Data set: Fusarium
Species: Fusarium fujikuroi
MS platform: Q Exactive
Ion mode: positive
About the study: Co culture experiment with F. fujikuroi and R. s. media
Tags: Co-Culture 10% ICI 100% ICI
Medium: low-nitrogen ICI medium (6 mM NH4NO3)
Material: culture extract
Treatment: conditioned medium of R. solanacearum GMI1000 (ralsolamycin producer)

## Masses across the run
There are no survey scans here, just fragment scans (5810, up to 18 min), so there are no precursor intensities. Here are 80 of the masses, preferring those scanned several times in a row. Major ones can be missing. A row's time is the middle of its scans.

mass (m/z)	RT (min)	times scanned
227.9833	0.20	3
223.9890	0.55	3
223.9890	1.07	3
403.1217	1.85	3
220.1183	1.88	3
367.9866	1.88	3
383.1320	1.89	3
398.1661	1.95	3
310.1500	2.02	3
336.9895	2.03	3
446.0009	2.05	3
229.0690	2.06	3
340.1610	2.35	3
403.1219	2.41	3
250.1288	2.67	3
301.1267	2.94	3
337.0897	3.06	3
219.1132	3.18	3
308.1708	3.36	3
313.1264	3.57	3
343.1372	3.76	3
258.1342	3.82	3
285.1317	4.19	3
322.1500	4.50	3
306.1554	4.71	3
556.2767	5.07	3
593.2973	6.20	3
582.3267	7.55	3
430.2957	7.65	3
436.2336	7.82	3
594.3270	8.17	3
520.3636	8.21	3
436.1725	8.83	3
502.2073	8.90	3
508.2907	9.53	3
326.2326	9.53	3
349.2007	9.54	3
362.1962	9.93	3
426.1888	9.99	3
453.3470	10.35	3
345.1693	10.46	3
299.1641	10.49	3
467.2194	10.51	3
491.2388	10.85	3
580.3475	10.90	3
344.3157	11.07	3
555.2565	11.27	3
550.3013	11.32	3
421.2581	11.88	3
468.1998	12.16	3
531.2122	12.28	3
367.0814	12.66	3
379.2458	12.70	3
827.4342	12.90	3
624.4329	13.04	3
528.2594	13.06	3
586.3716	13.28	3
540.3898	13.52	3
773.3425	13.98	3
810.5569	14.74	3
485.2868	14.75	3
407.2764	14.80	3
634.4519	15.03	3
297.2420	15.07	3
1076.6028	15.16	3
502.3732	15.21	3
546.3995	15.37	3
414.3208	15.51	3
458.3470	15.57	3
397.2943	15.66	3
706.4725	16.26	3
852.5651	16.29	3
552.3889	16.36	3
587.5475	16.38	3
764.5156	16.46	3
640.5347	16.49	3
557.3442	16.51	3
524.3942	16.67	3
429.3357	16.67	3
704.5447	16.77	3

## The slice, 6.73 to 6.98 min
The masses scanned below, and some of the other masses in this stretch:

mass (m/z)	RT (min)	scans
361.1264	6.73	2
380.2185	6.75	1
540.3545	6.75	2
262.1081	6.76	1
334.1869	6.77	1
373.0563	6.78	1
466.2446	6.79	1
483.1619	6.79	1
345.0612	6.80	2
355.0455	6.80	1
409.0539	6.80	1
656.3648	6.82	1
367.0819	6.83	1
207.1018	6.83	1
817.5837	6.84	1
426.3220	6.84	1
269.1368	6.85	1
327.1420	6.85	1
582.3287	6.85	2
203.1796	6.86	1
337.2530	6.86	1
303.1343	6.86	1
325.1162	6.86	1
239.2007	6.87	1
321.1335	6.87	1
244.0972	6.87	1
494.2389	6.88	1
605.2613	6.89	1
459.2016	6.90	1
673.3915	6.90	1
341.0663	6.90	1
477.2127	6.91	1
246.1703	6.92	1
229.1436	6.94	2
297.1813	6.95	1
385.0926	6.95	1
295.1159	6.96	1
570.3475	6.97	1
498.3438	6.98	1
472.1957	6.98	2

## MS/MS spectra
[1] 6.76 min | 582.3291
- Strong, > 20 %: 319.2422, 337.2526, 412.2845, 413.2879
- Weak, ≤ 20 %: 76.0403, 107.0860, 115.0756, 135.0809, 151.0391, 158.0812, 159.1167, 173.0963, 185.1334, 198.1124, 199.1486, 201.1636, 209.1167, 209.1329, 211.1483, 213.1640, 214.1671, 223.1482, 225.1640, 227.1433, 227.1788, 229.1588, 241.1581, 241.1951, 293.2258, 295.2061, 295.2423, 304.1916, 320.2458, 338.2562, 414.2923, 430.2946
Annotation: Low-mass fragments fit 76.0403 C2H6NO2+.

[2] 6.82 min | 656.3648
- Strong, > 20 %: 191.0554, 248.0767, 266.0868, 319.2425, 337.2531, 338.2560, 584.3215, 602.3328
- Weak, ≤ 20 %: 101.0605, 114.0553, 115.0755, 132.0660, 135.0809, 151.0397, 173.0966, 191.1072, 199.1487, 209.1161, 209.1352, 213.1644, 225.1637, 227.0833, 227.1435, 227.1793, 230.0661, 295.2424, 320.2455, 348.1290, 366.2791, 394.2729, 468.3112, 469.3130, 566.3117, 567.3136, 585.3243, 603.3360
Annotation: Low-mass fragments fit 132.0660 C5H10NO3+, 114.0553 C5H8NO2+, 101.0605 C5H9O2+. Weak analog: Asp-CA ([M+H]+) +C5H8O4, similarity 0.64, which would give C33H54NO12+.

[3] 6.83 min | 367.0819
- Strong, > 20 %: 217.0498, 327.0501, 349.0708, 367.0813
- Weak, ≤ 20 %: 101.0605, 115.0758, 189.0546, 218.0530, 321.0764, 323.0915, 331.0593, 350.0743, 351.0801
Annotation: Formula candidates: C20H15O7+ 0.88. Top candidate: [M+H]+ of C20H14O7. If C20H15O7+: assigned product ions: 349.0708 C20H13O6+, 327.0501 C17H11O7+, 323.0915 C19H15O5+, 217.0498 C12H9O4+.

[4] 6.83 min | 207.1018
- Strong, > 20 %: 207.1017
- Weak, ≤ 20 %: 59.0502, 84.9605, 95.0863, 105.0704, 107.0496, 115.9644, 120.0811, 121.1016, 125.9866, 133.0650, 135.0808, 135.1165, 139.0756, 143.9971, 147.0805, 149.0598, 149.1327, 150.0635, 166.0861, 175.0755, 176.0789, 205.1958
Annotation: Neutral losses: CH4O to 175.0755, C2H4O2 to 147.0805. Formula candidates: C12H15O3+ 0.74. If C12H15O3+: assigned ions: 175.0755 C11H11O2+, 149.0598 C9H9O2+, 147.0805 C10H11O+, 139.0756 C8H11O2+, 135.1165 C10H15+, 133.0650 C9H9O+, 121.1016 C9H13+, 107.0496 C7H7O+, 105.0704 C8H9+, 95.0863 C7H11+, 59.0502 C3H7O+.

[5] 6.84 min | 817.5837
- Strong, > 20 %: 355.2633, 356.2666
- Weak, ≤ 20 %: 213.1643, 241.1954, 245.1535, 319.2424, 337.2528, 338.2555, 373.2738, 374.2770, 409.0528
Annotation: Composition C48H81O10+; not identified further. (p = 1.00). Class: Steroids and steroid derivatives.
Peak formulas, by exact mass: 373.2738: C24H37O3+; 355.2633: C24H35O2+; 337.2528: C24H33O+

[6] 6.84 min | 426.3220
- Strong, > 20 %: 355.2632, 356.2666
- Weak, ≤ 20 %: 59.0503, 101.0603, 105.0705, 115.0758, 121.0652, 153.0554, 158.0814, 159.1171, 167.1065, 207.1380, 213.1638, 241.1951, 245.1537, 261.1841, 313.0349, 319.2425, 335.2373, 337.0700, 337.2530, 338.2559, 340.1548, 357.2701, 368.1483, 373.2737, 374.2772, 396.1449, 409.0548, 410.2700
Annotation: [M+NH4]+ of C24H40O5: cholic acid, CC(CCC(=O)O)C1CCC2C3C(O)CC4CC(O)CCC4(C)C3CC(O)C12C, or an isomer much like it. (p = 0.95). Class: Steroids and steroid derivatives.
Peak formulas, by exact mass: 373.2737: C24H37O3+ (2 H2O + NH3 lost); 355.2632: C24H35O2+; 337.2530: C24H33O+; 213.1638: C16H21+; 115.0758: C6H11O2+; 101.0603: C5H9O2+; 59.0503: C3H7O+
Possible structures for C24H40O5 [M+NH4]+ (probability): cholic acid, CC(CCC(=O)O)C1CCC2C3C(O)CC4CC(O)CCC4(C)C3CC(O)C12C: 0.43; Muricholic acid, CC(CCC(=O)O)C1CCC2C3C(O)C(O)C4CC(O)CCC4(C)C3CCC12C: 0.10; CC(CCC(=O)O)C1C(O)CC2C3C(O)CC4CCCCC4(C)C3CC(O)C21C: 0.07; CC(CCC(=O)O)C1CC(O)C2C3CCC4CC(O)CCC4(C)C3C(O)CC12C: 0.05; 1,3,12-Trihydroxycholan-24-oic acid, CC(CCC(=O)O)C1CCC2C3CCC4CC(O)CC(O)C4(C)C3CC(O)C12C: 0.04; not listed: 0.31

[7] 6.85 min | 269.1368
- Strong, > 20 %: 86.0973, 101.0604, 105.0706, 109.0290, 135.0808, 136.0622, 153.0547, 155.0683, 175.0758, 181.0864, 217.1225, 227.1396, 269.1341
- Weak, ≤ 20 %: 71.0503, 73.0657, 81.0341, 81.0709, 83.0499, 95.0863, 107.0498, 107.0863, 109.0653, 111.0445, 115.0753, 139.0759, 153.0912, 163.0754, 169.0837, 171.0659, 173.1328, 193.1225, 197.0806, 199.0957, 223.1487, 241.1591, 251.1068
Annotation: Low-mass fragments fit 111.0445 C6H7O2+, 107.0863 C8H11+, 105.0706 C8H9+, 101.0604 C5H9O2+, 95.0863 C7H11+, 86.0973 C5H12N+, 83.0499 C5H7O+, 81.0709 C6H9+, 73.0657 C4H9O+.

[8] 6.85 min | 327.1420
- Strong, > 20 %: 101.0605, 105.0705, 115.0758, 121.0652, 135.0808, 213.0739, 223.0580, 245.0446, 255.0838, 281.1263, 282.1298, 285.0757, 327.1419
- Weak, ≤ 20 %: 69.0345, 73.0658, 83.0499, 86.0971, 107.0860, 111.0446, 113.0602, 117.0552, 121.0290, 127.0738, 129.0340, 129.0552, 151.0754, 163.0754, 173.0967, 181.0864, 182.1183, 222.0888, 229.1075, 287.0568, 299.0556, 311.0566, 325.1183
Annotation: Low-mass fragments fit 129.0552 C6H9O3+, 117.0552 C5H9O3+, 115.0758 C6H11O2+, 113.0602 C6H9O2+, 111.0446 C6H7O2+, 107.0860 C8H11+, 105.0705 C8H9+, 101.0605 C5H9O2+, 86.0971 C5H12N+, 83.0499 C5H7O+, 73.0658 C4H9O+, 69.0345 C4H5O+.

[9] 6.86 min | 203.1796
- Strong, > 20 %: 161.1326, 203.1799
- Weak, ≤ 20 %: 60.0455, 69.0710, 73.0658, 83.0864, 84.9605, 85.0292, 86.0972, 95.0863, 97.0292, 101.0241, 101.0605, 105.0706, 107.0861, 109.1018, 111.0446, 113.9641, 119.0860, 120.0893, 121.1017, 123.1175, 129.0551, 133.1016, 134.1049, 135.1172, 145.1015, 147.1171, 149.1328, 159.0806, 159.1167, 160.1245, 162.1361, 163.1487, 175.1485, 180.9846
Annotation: Precursor ion composition C15H23+; no structure assigned.
Peak formulas, by exact mass: 203.1799: precursor; 175.1485: C13H19+ (C2H4 lost); 163.1487: C12H19+ (C3H4 lost); 161.1326: C12H17+ (C3H6 lost); 160.1245: C12H16+•; 159.1167: C12H15+ (C3H8 lost); 149.1328: C11H17+ (C4H6 lost); 147.1171: C11H15+ (C4H8 lost); 145.1015: C11H13+ (C4H10 lost); 135.1172: C10H15+ (C5H8 lost); 133.1016: C10H13+ (C5H10 lost); 123.1175: C9H15+ (C6H8 lost); 121.1017: C9H13+ (C6H10 lost); 119.0860: C9H11+ (C6H12 lost); 109.1018: C8H13+ (C7H10 lost); 107.0861: C8H11+ (C7H12 lost); 105.0706: C8H9+ (C7H14 lost); 95.0863: C7H11+; 83.0864: C6H11+; 69.0710: C5H9+

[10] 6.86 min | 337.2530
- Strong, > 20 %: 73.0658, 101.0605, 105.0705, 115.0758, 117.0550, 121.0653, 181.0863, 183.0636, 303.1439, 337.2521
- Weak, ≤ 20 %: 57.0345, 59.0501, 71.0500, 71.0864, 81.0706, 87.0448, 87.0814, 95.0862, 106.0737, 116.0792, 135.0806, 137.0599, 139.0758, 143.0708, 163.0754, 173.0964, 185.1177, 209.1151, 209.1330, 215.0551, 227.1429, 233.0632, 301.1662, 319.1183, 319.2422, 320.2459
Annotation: Best ion formula, uncertain: C24H33O+. May be an in-source fragment.

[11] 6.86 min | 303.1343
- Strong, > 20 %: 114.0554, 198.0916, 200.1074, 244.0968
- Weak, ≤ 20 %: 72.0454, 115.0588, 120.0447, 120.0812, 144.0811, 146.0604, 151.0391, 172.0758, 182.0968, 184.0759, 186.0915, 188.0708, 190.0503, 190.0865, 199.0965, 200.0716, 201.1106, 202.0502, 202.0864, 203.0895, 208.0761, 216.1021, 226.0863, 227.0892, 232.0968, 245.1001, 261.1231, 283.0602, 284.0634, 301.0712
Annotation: Best ion formula, uncertain: C16H19N2O4+. (p = 0.61).
Peak formulas, by exact mass: 244.0968: C14H14NO3+ (C2H5NO lost); 232.0968: C13H14NO3+ (C3H5NO lost); 226.0863: C14H12NO2+ (C2H7NO2 lost); 216.1021: C13H14NO2+ (C3H5NO2 lost); 202.0864: C12H12NO2+; 202.0502: C11H8NO3+; 200.1074: C13H14NO+; 198.0916: C13H12NO+; 190.0865: C11H12NO2+; 190.0503: C10H8NO3+; 184.0759: C12H10NO+; 151.0391: C8H7O3+; 144.0811: C10H10N+; 114.0554: C5H8NO2+; 72.0454: C3H6NO+

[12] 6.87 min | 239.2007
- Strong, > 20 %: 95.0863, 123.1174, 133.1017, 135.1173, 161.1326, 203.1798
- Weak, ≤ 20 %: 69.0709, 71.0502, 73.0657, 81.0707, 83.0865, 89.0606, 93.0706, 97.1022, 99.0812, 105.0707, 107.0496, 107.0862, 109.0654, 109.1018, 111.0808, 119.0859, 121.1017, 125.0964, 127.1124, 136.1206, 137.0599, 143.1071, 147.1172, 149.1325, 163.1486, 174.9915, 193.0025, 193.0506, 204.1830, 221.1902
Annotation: Ion C15H27O2+, likely [M+H]+ of C15H26O2; structure open. (p = 0.74).
Peak formulas, by exact mass: 221.1902: C15H25O+ (H2O lost); 203.1798: C15H23+ (2 H2O lost); 163.1486: C12H19+ (C3H8O2 lost); 161.1326: C12H17+; 149.1325: C11H17+ (C4H10O2 lost); 143.1071: C8H15O2+ (C7H12 lost); 135.1173: C10H15+; 127.1124: C8H15O+; 125.0964: C8H13O+; 123.1174: C9H15+; 121.1017: C9H13+; 119.0859: C9H11+; 111.0808: C7H11O+; 109.1018: C8H13+; 109.0654: C7H9O+; 107.0862: C8H11+; 107.0496: C7H7O+; 105.0707: C8H9+; 99.0812: C6H11O+; 97.1022: C7H13+; 95.0863: C7H11+; 93.0706: C7H9+; 83.0865: C6H11+; 81.0707: C6H9+; 73.0657: C4H9O+; 71.0502: C4H7O+; 69.0709: C5H9+
Possible structures for C15H26O2 [M+H]+ (probability): Bisabolol oxide A, CC1=CCC(C2(C)CCC(O)C(C)(C)O2)CC1: 0.22; Bisabolol oxide B, CC1=CCC(C2(C)CCC(C(C)(C)O)O2)CC1: 0.07; Armillariol A, CC1=CCC(C(C)=CCC(O)C(C)(C)O)CC1: 0.05; not listed: 0.66

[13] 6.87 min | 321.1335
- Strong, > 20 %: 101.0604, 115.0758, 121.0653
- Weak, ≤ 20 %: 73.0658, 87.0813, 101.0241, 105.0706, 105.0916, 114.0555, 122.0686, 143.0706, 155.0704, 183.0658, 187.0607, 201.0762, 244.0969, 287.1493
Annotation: Low-mass fragments fit 115.0758 C6H11O2+, 105.0706 C8H9+, 101.0604 C5H9O2+, 87.0813 C5H11O+, 73.0658 C4H9O+.

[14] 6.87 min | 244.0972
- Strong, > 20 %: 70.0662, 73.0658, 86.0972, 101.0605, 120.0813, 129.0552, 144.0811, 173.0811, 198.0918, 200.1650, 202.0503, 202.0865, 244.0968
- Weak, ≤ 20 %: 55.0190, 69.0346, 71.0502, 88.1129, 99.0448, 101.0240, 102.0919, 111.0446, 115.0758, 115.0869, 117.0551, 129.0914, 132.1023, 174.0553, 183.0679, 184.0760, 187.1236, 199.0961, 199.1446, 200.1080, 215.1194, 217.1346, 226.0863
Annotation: Best ion formula, uncertain: C14H14NO3+. (p = 0.79).
Peak formulas, by exact mass: 244.0968: precursor; 226.0863: C14H12NO2+ (H2O lost); 202.0865: C12H12NO2+ (C2H2O lost); 202.0503: C11H8NO3+ (C3H6 lost); 200.1080: C13H14NO+ (CO2 lost); 198.0918: C13H12NO+ (CH2O2 lost); 184.0760: C12H10NO+ (C2H4O2 lost); 183.0679: C12H9NO+•; 174.0553: C10H8NO2+ (C4H6O lost); 144.0811: C10H10N+; 129.0552: C6H9O3+; 120.0813: C8H10N+; 117.0551: C5H9O3+; 111.0446: C6H7O2+; 101.0605: C5H9O2+; 101.0240: C4H5O3+; 99.0448: C5H7O2+; 73.0658: C4H9O+; 71.0502: C4H7O+; 70.0662: C4H8N+; 69.0346: C4H5O+; 55.0190: C3H3O+

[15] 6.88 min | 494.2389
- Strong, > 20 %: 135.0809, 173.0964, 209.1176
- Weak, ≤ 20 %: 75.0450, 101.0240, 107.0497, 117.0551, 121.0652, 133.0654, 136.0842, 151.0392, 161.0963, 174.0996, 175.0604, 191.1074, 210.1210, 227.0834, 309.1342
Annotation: Best ion formula, uncertain: C25H36NO9+. Another ion of the same compound would help confirm this. (p = 0.75).
Peak formulas, by exact mass: 209.1176: C12H17O3+; 175.0604: C7H11O5+; 173.0964: C12H13O+; 151.0392: C8H7O3+; 117.0551: C5H9O3+; 107.0497: C7H7O+

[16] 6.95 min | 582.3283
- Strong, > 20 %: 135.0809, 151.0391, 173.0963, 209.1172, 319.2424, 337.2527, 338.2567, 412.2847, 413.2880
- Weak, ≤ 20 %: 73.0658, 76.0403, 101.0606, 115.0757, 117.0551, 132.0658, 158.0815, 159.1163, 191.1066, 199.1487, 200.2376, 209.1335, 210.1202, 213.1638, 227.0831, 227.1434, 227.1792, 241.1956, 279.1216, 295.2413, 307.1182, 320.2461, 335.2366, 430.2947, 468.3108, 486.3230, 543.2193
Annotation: Formula candidates: C30H48NO10+ 0.56. If C30H48NO10+: fragments: 486.3230 C29H44NO5+, 468.3108 C29H42NO4+, 430.2947 C26H40NO4+, 412.2847 C26H38NO3+, 337.2527 C24H33O+, 319.2424 C24H31+, 307.1182 C16H19O6+, 295.2413 C22H31+, 241.1956 C18H25+, 227.1792 C17H23+, 227.1434 C16H19O+, 213.1638 C16H21+, 209.1335 C16H17+, 209.1172 C12H17O3+, 200.2376 C13H30N+, 199.1487 C15H19+, 191.1066 C12H15O2+, 173.0963 C12H13O+, 158.0815 C7H12NO3+, 151.0391 C8H7O3+, 117.0551 C5H9O3+, 115.0757 C6H11O2+, 101.0606 C5H9O2+, 73.0658 C4H9O+.

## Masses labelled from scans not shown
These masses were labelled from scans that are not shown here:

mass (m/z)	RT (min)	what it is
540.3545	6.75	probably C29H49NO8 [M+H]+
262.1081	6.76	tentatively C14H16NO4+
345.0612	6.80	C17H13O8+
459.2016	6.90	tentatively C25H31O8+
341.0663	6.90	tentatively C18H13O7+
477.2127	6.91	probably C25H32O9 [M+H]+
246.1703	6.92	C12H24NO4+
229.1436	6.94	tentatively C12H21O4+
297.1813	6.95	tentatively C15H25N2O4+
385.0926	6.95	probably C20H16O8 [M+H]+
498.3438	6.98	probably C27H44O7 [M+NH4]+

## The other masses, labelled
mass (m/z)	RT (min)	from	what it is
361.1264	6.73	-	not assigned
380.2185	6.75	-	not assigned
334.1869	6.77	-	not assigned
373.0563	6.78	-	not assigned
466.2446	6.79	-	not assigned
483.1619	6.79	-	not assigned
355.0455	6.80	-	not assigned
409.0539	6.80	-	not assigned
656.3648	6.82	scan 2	not assigned
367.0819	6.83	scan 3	not assigned
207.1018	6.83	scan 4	not assigned
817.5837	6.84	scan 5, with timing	probably [2M+H]+ of the molecule that gives 426.3220 (cholic acid or an isomer)
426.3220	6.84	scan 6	cholic acid or an isomer, C24H40O5 [M+NH4]+
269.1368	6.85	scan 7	not assigned
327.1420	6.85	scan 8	not assigned
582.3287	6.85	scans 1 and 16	not assigned
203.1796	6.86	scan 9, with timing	probably [M+H-2H2O]+ of the molecule that gives 239.2007 (C15H26O2)
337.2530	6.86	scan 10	tentatively C24H33O+
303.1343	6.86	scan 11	tentatively C16H19N2O4+
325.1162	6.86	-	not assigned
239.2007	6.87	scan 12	probably C15H26O2 [M+H]+
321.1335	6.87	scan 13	not assigned
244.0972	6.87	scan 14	tentatively C14H14NO3+
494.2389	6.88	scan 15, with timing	probably [M+NH4]+ of the molecule that gives 477.2127 (C25H32O9)
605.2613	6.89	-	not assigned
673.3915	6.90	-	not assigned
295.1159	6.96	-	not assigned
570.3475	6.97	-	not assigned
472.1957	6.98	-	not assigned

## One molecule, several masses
- At 6.84 min, 2 masses probably come from one molecule, cholic acid or an isomer (C24H40O5): 426.3220 [M+NH4]+ and 817.5837 [2M+H]+.
- At 6.87 min, 2 masses probably come from one molecule, C15H26O2: 239.2007 [M+H]+ and 203.1796 [M+H-2H2O]+.
- At 6.91 min, 2 masses probably come from one molecule, C25H32O9: 477.2127 [M+H]+ and 494.2389 [M+NH4]+.